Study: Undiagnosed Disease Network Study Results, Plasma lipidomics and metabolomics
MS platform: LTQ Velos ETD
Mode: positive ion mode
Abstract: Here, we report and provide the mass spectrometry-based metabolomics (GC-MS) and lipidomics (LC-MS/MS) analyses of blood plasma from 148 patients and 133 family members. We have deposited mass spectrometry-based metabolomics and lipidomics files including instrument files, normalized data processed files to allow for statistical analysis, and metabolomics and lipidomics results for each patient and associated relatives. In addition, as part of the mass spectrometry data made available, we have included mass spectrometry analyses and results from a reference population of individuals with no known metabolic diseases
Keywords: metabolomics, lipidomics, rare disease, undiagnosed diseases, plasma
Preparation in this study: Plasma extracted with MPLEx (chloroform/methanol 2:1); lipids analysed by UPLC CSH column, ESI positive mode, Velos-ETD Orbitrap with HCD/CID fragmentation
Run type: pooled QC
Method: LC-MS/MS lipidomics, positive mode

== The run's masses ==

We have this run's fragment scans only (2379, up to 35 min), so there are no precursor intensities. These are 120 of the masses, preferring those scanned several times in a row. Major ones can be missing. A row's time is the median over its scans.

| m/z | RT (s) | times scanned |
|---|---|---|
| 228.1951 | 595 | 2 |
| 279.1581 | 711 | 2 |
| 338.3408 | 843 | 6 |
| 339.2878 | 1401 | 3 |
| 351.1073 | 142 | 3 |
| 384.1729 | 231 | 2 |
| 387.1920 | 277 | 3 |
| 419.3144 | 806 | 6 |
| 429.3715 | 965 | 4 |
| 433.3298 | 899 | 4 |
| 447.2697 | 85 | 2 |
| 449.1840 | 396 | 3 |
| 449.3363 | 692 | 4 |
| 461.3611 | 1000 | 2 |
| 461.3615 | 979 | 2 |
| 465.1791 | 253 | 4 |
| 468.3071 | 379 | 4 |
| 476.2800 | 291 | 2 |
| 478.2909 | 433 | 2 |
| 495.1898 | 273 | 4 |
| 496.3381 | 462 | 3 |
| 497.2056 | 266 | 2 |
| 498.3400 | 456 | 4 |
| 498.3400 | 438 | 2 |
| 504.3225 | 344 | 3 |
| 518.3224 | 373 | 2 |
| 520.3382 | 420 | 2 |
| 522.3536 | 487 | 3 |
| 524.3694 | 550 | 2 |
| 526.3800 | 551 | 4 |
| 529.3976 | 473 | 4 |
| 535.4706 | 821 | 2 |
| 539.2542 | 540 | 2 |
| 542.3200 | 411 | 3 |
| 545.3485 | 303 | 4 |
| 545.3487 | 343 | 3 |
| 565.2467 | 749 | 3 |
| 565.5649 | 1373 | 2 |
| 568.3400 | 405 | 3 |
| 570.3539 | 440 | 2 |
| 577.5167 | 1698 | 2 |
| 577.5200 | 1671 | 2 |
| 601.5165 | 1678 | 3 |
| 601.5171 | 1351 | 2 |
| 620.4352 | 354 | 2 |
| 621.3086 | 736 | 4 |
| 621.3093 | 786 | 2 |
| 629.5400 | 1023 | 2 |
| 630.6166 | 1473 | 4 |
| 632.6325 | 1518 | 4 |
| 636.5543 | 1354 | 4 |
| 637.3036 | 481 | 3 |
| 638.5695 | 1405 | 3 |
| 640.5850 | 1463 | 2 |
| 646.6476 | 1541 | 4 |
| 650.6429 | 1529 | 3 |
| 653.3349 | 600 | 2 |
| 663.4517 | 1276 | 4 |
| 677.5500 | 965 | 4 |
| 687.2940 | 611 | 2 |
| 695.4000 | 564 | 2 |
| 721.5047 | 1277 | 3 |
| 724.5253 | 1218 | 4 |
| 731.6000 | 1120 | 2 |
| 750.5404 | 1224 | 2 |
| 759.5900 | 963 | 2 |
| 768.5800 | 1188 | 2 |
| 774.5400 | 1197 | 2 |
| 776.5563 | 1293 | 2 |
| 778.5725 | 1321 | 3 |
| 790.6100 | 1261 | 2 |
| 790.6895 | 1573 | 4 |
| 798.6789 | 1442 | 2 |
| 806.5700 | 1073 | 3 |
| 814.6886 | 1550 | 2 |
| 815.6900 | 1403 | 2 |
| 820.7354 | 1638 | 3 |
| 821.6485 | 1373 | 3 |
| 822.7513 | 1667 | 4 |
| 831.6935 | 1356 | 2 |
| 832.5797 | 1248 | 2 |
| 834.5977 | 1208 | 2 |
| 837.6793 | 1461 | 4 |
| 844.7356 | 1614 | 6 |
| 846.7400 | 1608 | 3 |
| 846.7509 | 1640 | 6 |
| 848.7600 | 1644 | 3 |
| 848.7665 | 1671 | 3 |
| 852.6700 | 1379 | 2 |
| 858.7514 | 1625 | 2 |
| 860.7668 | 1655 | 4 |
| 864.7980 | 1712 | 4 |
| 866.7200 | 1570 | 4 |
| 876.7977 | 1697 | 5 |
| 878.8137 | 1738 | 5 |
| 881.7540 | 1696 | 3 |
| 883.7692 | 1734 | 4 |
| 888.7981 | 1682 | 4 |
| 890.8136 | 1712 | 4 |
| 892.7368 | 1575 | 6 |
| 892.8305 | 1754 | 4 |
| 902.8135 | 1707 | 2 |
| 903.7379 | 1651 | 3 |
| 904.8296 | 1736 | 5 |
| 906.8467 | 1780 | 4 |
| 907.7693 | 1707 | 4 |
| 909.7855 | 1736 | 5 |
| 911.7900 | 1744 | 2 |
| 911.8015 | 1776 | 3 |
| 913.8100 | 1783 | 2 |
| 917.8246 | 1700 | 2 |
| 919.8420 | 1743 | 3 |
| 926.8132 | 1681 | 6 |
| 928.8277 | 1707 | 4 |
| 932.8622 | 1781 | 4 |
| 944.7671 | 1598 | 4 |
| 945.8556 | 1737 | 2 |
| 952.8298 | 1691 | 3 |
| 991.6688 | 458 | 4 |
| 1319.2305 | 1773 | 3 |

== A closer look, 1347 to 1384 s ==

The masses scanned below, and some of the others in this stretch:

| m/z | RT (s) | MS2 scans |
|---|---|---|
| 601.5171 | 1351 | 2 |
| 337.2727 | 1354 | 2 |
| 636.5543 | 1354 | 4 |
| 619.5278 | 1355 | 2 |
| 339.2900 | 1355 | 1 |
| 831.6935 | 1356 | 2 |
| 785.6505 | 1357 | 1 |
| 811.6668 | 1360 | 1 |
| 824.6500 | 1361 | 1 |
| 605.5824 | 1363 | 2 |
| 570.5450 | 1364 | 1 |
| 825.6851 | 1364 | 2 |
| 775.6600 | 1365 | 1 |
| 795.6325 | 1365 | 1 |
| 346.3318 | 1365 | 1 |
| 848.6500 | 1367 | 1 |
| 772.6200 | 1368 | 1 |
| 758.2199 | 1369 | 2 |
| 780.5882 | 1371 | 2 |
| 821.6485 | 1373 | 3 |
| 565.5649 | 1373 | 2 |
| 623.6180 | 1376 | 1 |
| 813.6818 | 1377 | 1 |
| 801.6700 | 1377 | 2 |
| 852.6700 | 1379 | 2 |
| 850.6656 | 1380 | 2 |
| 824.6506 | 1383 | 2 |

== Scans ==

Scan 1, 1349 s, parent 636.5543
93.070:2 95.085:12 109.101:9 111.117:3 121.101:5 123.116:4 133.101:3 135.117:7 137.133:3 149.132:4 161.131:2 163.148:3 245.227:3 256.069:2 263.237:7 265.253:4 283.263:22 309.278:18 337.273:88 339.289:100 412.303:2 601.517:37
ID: diacylglycerol; DG 18:1_18:2; C39H70O5; [M+NH4]+.
Peak formulas, by exact mass:
  m/z 601.517 C39H69O4+
  m/z 339.289 C21H39O3+
  m/z 337.273 C21H37O3+
  m/z 309.278 C20H37O2+
  m/z 283.263 C18H35O2+
  m/z 263.237 C18H31O+
  m/z 149.132 C11H17+
  m/z 135.117 C10H15+
  m/z 123.116 C9H15+
  m/z 121.101 C9H13+
  m/z 109.101 C8H13+
  m/z 95.085 C7H11+

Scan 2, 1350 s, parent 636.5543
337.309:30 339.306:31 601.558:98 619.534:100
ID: Ion formula probably C39H74NO5+. A better scan would help confirm this.

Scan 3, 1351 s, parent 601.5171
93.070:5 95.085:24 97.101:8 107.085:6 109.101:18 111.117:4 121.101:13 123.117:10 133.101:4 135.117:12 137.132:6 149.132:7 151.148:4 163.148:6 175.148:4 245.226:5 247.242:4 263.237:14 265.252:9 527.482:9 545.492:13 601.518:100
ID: Appears at about the same time as scan 1, and the two masses fit one molecule, C39H70O5, as [M+NH4]+ there and [M+H-H2O]+ here. That would make the ion C39H69O4+.
Peak formulas, by exact mass:
  m/z 601.518 precursor
  m/z 545.492 C36H65O3+
  m/z 527.482 C36H63O2+
  m/z 265.252 C18H33O+
  m/z 263.237 C18H31O+
  m/z 247.242 C18H31+
  m/z 245.226 C18H29+
  m/z 175.148 C13H19+
  m/z 163.148 C12H19+
  m/z 151.148 C11H19+
  m/z 149.132 C11H17+
  m/z 137.132 C10H17+
  m/z 135.117 C10H15+
  m/z 133.101 C10H13+
  m/z 123.117 C9H15+
  m/z 121.101 C9H13+
  m/z 111.117 C8H15+
  m/z 109.101 C8H13+
  m/z 107.085 C8H11+
  m/z 97.101 C7H13+
  m/z 95.085 C7H11+
  m/z 93.070 C7H9+

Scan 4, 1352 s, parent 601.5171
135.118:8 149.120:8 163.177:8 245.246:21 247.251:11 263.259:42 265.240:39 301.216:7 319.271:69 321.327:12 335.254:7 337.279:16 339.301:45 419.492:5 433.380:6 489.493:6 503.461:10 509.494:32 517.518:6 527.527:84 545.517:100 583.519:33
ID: Comes out with scan 1, and the two masses fit one molecule, C39H70O5, as [M+NH4]+ there and [M+H-H2O]+ here. So this ion is probably C39H69O4+.

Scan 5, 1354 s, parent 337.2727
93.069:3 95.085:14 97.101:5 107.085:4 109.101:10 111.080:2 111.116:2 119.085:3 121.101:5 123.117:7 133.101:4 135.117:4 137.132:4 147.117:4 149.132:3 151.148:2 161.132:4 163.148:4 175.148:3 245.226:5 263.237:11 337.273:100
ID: Tentatively the lipid MG 18:2 (C21H38O4, [M+H-H2O]+). (p = 0.65).
Peak formulas, by exact mass:
  m/z 337.273 precursor
  m/z 263.237 C18H31O+
  m/z 245.226 C18H29+
  m/z 175.148 C13H19+
  m/z 163.148 C12H19+
  m/z 161.132 C12H17+
  m/z 151.148 C11H19+
  m/z 149.132 C11H17+
  m/z 147.117 C11H15+
  m/z 137.132 C10H17+
  m/z 135.117 C10H15+
  m/z 133.101 C10H13+
  m/z 123.117 C9H15+
  m/z 121.101 C9H13+
  m/z 119.085 C9H11+
  m/z 111.116 C8H15+
  m/z 111.080 C7H11O+
  m/z 109.101 C8H13+
  m/z 107.085 C8H11+
  m/z 97.101 C7H13+
  m/z 95.085 C7H11+
  m/z 93.069 C7H9+

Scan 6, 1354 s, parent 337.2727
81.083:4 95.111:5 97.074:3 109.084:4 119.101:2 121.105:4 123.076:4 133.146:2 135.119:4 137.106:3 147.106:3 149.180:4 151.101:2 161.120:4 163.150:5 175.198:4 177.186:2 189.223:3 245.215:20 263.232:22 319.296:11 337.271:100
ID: Ion formula probably C21H37O3+.

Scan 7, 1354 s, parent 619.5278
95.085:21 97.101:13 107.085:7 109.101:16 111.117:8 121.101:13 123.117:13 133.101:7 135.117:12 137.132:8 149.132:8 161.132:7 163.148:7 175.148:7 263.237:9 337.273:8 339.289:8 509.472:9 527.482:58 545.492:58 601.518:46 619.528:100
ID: Comes out with scan 1, and the two masses fit one molecule, C39H70O5, as [M+NH4]+ there and [M+H]+ here. So this ion is probably C39H71O5+.
Peak formulas, by exact mass:
  m/z 619.528 precursor
  m/z 601.518 C39H69O4+
  m/z 545.492 C36H65O3+
  m/z 527.482 C36H63O2+
  m/z 509.472 C36H61O+
  m/z 339.289 C21H39O3+
  m/z 337.273 C21H37O3+
  m/z 263.237 C18H31O+
  m/z 175.148 C13H19+
  m/z 163.148 C12H19+
  m/z 161.132 C12H17+
  m/z 149.132 C11H17+
  m/z 137.132 C10H17+
  m/z 135.117 C10H15+
  m/z 133.101 C10H13+
  m/z 123.117 C9H15+
  m/z 121.101 C9H13+
  m/z 111.117 C8H15+
  m/z 109.101 C8H13+
  m/z 107.085 C8H11+
  m/z 97.101 C7H13+
  m/z 95.085 C7H11+

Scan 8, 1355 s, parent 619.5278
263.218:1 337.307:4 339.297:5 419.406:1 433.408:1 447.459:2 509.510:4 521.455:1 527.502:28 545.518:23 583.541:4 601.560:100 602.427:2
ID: Comes out with scan 1, and the two masses fit one molecule, C39H70O5, as [M+NH4]+ there and [M+H]+ here. From this scan alone: Reads as inorganic or metal-containing ion. (p = 0.80)

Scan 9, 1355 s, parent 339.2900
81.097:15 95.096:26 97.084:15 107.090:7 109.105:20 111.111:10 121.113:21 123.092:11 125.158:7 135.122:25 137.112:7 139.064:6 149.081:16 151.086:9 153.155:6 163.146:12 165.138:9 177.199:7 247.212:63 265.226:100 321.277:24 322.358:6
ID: Low-mass fragments fit 123.092 C7H11N2+. No formula scored well. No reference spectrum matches.

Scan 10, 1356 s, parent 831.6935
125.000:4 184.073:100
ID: Ion C47H96N2O7P+, likely [M+H]+ of C47H95N2O7P; structure open. (p = 0.83).
Peak formulas, by exact mass:
  m/z 184.073 C5H15NO4P+
  m/z 125.000 C2H6O4P+

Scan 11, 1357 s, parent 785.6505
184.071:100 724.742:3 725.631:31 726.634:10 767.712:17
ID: Ion formula probably C45H90N2O6P+. A better scan would help confirm this.

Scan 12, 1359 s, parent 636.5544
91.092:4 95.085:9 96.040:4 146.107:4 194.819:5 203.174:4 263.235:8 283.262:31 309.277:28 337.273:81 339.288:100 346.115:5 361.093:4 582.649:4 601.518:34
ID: Lipid: DG 18:1_18:2 (C39H70O5, [M+NH4]+).
Peak formulas, by exact mass:
  m/z 601.518 C39H69O4+
  m/z 339.288 C21H39O3+
  m/z 337.273 C21H37O3+
  m/z 309.277 C20H37O2+
  m/z 283.262 C18H35O2+
  m/z 95.085 C7H11+

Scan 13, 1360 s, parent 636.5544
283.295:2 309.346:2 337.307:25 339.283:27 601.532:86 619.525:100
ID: Ion formula probably C39H74NO5+. A better scan would help confirm this.

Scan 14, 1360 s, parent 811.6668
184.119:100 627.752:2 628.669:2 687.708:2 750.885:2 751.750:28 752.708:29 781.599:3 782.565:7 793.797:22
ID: Ion formula probably C47H92N2O6P+. A better scan would help confirm this. Some main peaks are unassigned, so the spectrum may be mixed.

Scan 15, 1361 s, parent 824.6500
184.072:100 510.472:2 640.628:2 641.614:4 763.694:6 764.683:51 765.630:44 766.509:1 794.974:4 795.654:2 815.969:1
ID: ether phosphatidylcholine; PC O-40:4; C48H90NO7P; [M+H]+.

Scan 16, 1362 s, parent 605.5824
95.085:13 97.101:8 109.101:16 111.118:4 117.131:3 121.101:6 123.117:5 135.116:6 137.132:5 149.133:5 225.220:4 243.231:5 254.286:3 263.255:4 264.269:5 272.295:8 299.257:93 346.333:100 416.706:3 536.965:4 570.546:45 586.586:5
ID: Reads as inorganic or metal-containing ion. A better scan would help confirm this. (p = 0.78)

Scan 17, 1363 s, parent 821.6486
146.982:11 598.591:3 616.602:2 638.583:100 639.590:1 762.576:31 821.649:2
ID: Ion C46H91N2NaO6P+, likely [M+Na]+ of C46H91N2O6P; structure open. (p = 0.98). Likely class: Sphingolipids.
Peak formulas, by exact mass:
  m/z 821.649 precursor
  m/z 762.576 C43H82NNaO6P+
  m/z 638.583 C41H77NNaO2+
  m/z 146.982 C2H5NaO4P+

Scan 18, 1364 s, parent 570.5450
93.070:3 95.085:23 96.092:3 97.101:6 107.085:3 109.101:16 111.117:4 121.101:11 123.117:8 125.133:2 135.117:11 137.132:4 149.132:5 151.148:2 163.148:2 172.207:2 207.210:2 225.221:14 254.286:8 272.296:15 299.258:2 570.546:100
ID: Low-mass fragments fit 163.148 C12H19+, 151.148 C11H19+, 149.132 C11H17+, 137.132 C10H17+, 135.117 C10H15+, 125.133 C9H17+, 123.117 C9H15+, 121.101 C9H13+, 111.117 C8H15+, 109.101 C8H13+, 107.085 C8H11+, 97.101 C7H13+, 95.085 C7H11+, 93.070 C7H9+. No formula scored well. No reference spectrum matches.

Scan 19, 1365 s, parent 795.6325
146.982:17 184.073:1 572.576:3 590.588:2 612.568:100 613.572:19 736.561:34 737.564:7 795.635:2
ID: Ion C44H89N2NaO6P+, likely [M+Na]+ of C44H89N2O6P; structure open. (p = 0.78).
Peak formulas, by exact mass:
  m/z 795.635 precursor
  m/z 736.561 C41H80NNaO6P+
  m/z 146.982 C2H5NaO4P+

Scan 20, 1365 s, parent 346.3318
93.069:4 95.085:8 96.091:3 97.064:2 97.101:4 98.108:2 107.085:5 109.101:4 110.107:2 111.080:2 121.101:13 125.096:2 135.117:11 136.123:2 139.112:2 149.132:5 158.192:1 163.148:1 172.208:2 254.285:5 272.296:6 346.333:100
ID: Low-mass fragments fit 139.112 C9H15O+, 135.117 C10H15+, 125.096 C8H13O+, 121.101 C9H13+, 111.080 C7H11O+, 109.101 C8H13+, 107.085 C8H11+, 97.101 C7H13+, 97.064 C6H9O+, 95.085 C7H11+, 93.069 C7H9+. No formula scored well. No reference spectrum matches.

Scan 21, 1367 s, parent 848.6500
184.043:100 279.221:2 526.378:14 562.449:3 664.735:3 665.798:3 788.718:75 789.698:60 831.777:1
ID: Ion formula probably C50H91NO7P+. A better scan would help confirm this.

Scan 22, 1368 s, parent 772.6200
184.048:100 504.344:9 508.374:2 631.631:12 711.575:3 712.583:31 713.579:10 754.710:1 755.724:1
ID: Ion formula probably C44H87NO7P+. (p = 0.72).
Peak formulas, by exact mass:
  m/z 504.344 C26H51NO6P+

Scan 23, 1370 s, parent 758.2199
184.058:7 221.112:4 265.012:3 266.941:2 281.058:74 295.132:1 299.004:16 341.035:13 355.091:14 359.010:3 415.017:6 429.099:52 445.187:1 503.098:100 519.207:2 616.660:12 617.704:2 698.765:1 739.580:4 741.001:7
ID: Reads as siloxane background ion. A better scan would help confirm this. (p = 0.93)

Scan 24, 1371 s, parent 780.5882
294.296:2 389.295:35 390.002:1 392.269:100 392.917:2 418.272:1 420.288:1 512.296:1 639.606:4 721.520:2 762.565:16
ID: Ion formula probably C45H83NO7P+. (p = 0.85) Likely class: Glycerophospholipids.

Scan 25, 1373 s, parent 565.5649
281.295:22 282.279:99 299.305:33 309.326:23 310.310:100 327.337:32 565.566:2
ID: [M+H]+ of C36H72N2O2; probably N-[2-(hexadecanoylamino)ethyl]octadecanamide, CCCCCCCCCCCCCCCCCC(=O)NCCNC(=O)CCCCCCCCCCCCCCC or a near isomer. (p = 0.73). Likely class: Fatty Acyls.
Peak formulas, by exact mass:
  m/z 565.566 precursor
  m/z 327.337 C20H43N2O+
  m/z 310.310 C20H40NO+
  m/z 309.326 C20H41N2+
  m/z 299.305 C18H39N2O+
  m/z 282.279 C18H36NO+
  m/z 281.295 C18H37N2+

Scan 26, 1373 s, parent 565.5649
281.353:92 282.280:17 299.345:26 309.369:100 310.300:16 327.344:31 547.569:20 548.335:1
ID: Composition C36H73N2O2+; not identified further. A better scan would help confirm this. Some main peaks are unassigned, so the spectrum may be mixed.

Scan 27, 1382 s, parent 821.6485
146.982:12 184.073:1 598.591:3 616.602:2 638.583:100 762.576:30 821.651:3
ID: Ion C46H91N2NaO6P+, likely [M+Na]+ of C46H91N2O6P; structure open. (p = 0.99). Likely class: Sphingolipids.
Peak formulas, by exact mass:
  m/z 821.651 precursor
  m/z 762.576 C43H82NNaO6P+
  m/z 638.583 C41H77NNaO2+
  m/z 146.982 C2H5NaO4P+

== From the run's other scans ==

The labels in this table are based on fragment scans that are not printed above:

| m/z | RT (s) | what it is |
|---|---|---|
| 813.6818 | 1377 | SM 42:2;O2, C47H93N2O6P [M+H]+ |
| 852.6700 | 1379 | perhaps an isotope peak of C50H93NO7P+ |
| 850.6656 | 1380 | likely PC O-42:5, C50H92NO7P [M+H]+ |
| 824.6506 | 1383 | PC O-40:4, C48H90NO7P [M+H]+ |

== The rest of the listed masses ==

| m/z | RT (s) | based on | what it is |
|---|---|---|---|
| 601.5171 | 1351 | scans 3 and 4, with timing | probably [M+H-H2O]+ of the molecule that gives 636.5543 (DG 18:1_18:2) |
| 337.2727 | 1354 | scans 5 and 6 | tentatively MG 18:2, C21H38O4 [M+H-H2O]+ |
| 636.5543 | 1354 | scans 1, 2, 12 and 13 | DG 18:1_18:2, C39H70O5 [M+NH4]+ |
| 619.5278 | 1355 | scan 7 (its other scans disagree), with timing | probably [M+H]+ of the molecule that gives 636.5543 (DG 18:1_18:2) |
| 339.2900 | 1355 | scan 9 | unknown |
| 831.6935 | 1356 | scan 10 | probably C47H95N2O7P [M+H]+ |
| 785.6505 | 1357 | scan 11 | tentatively C45H90N2O6P+ |
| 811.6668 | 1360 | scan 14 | tentatively C47H92N2O6P+ (the spectrum may be mixed) |
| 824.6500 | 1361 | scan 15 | PC O-40:4, C48H90NO7P [M+H]+ |
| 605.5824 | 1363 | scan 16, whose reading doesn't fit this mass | unknown |
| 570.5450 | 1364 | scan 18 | unknown |
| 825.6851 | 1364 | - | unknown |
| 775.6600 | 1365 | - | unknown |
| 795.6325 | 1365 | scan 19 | probably C44H89N2O6P [M+Na]+ |
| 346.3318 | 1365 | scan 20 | unknown |
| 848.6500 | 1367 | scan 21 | tentatively C50H91NO7P+ |
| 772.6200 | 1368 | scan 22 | tentatively C44H87NO7P+ |
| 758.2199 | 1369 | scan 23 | probably a siloxane background ion |
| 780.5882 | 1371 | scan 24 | tentatively C45H83NO7P+ |
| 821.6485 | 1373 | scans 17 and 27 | probably C46H91N2O6P [M+Na]+ |
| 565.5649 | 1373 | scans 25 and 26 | likely N-[2-(hexadecanoylamino)ethyl]octadecanamide or an isomer, C36H72N2O2 [M+H]+, usually a lab contaminant |
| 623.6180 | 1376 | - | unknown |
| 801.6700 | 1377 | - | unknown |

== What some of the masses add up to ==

- At 1354 s, 3 masses probably come from one molecule, DG 18:1_18:2 (C39H70O5): 636.5543 [M+NH4]+, 619.5278 [M+H]+ and 601.5171 [M+H-H2O]+.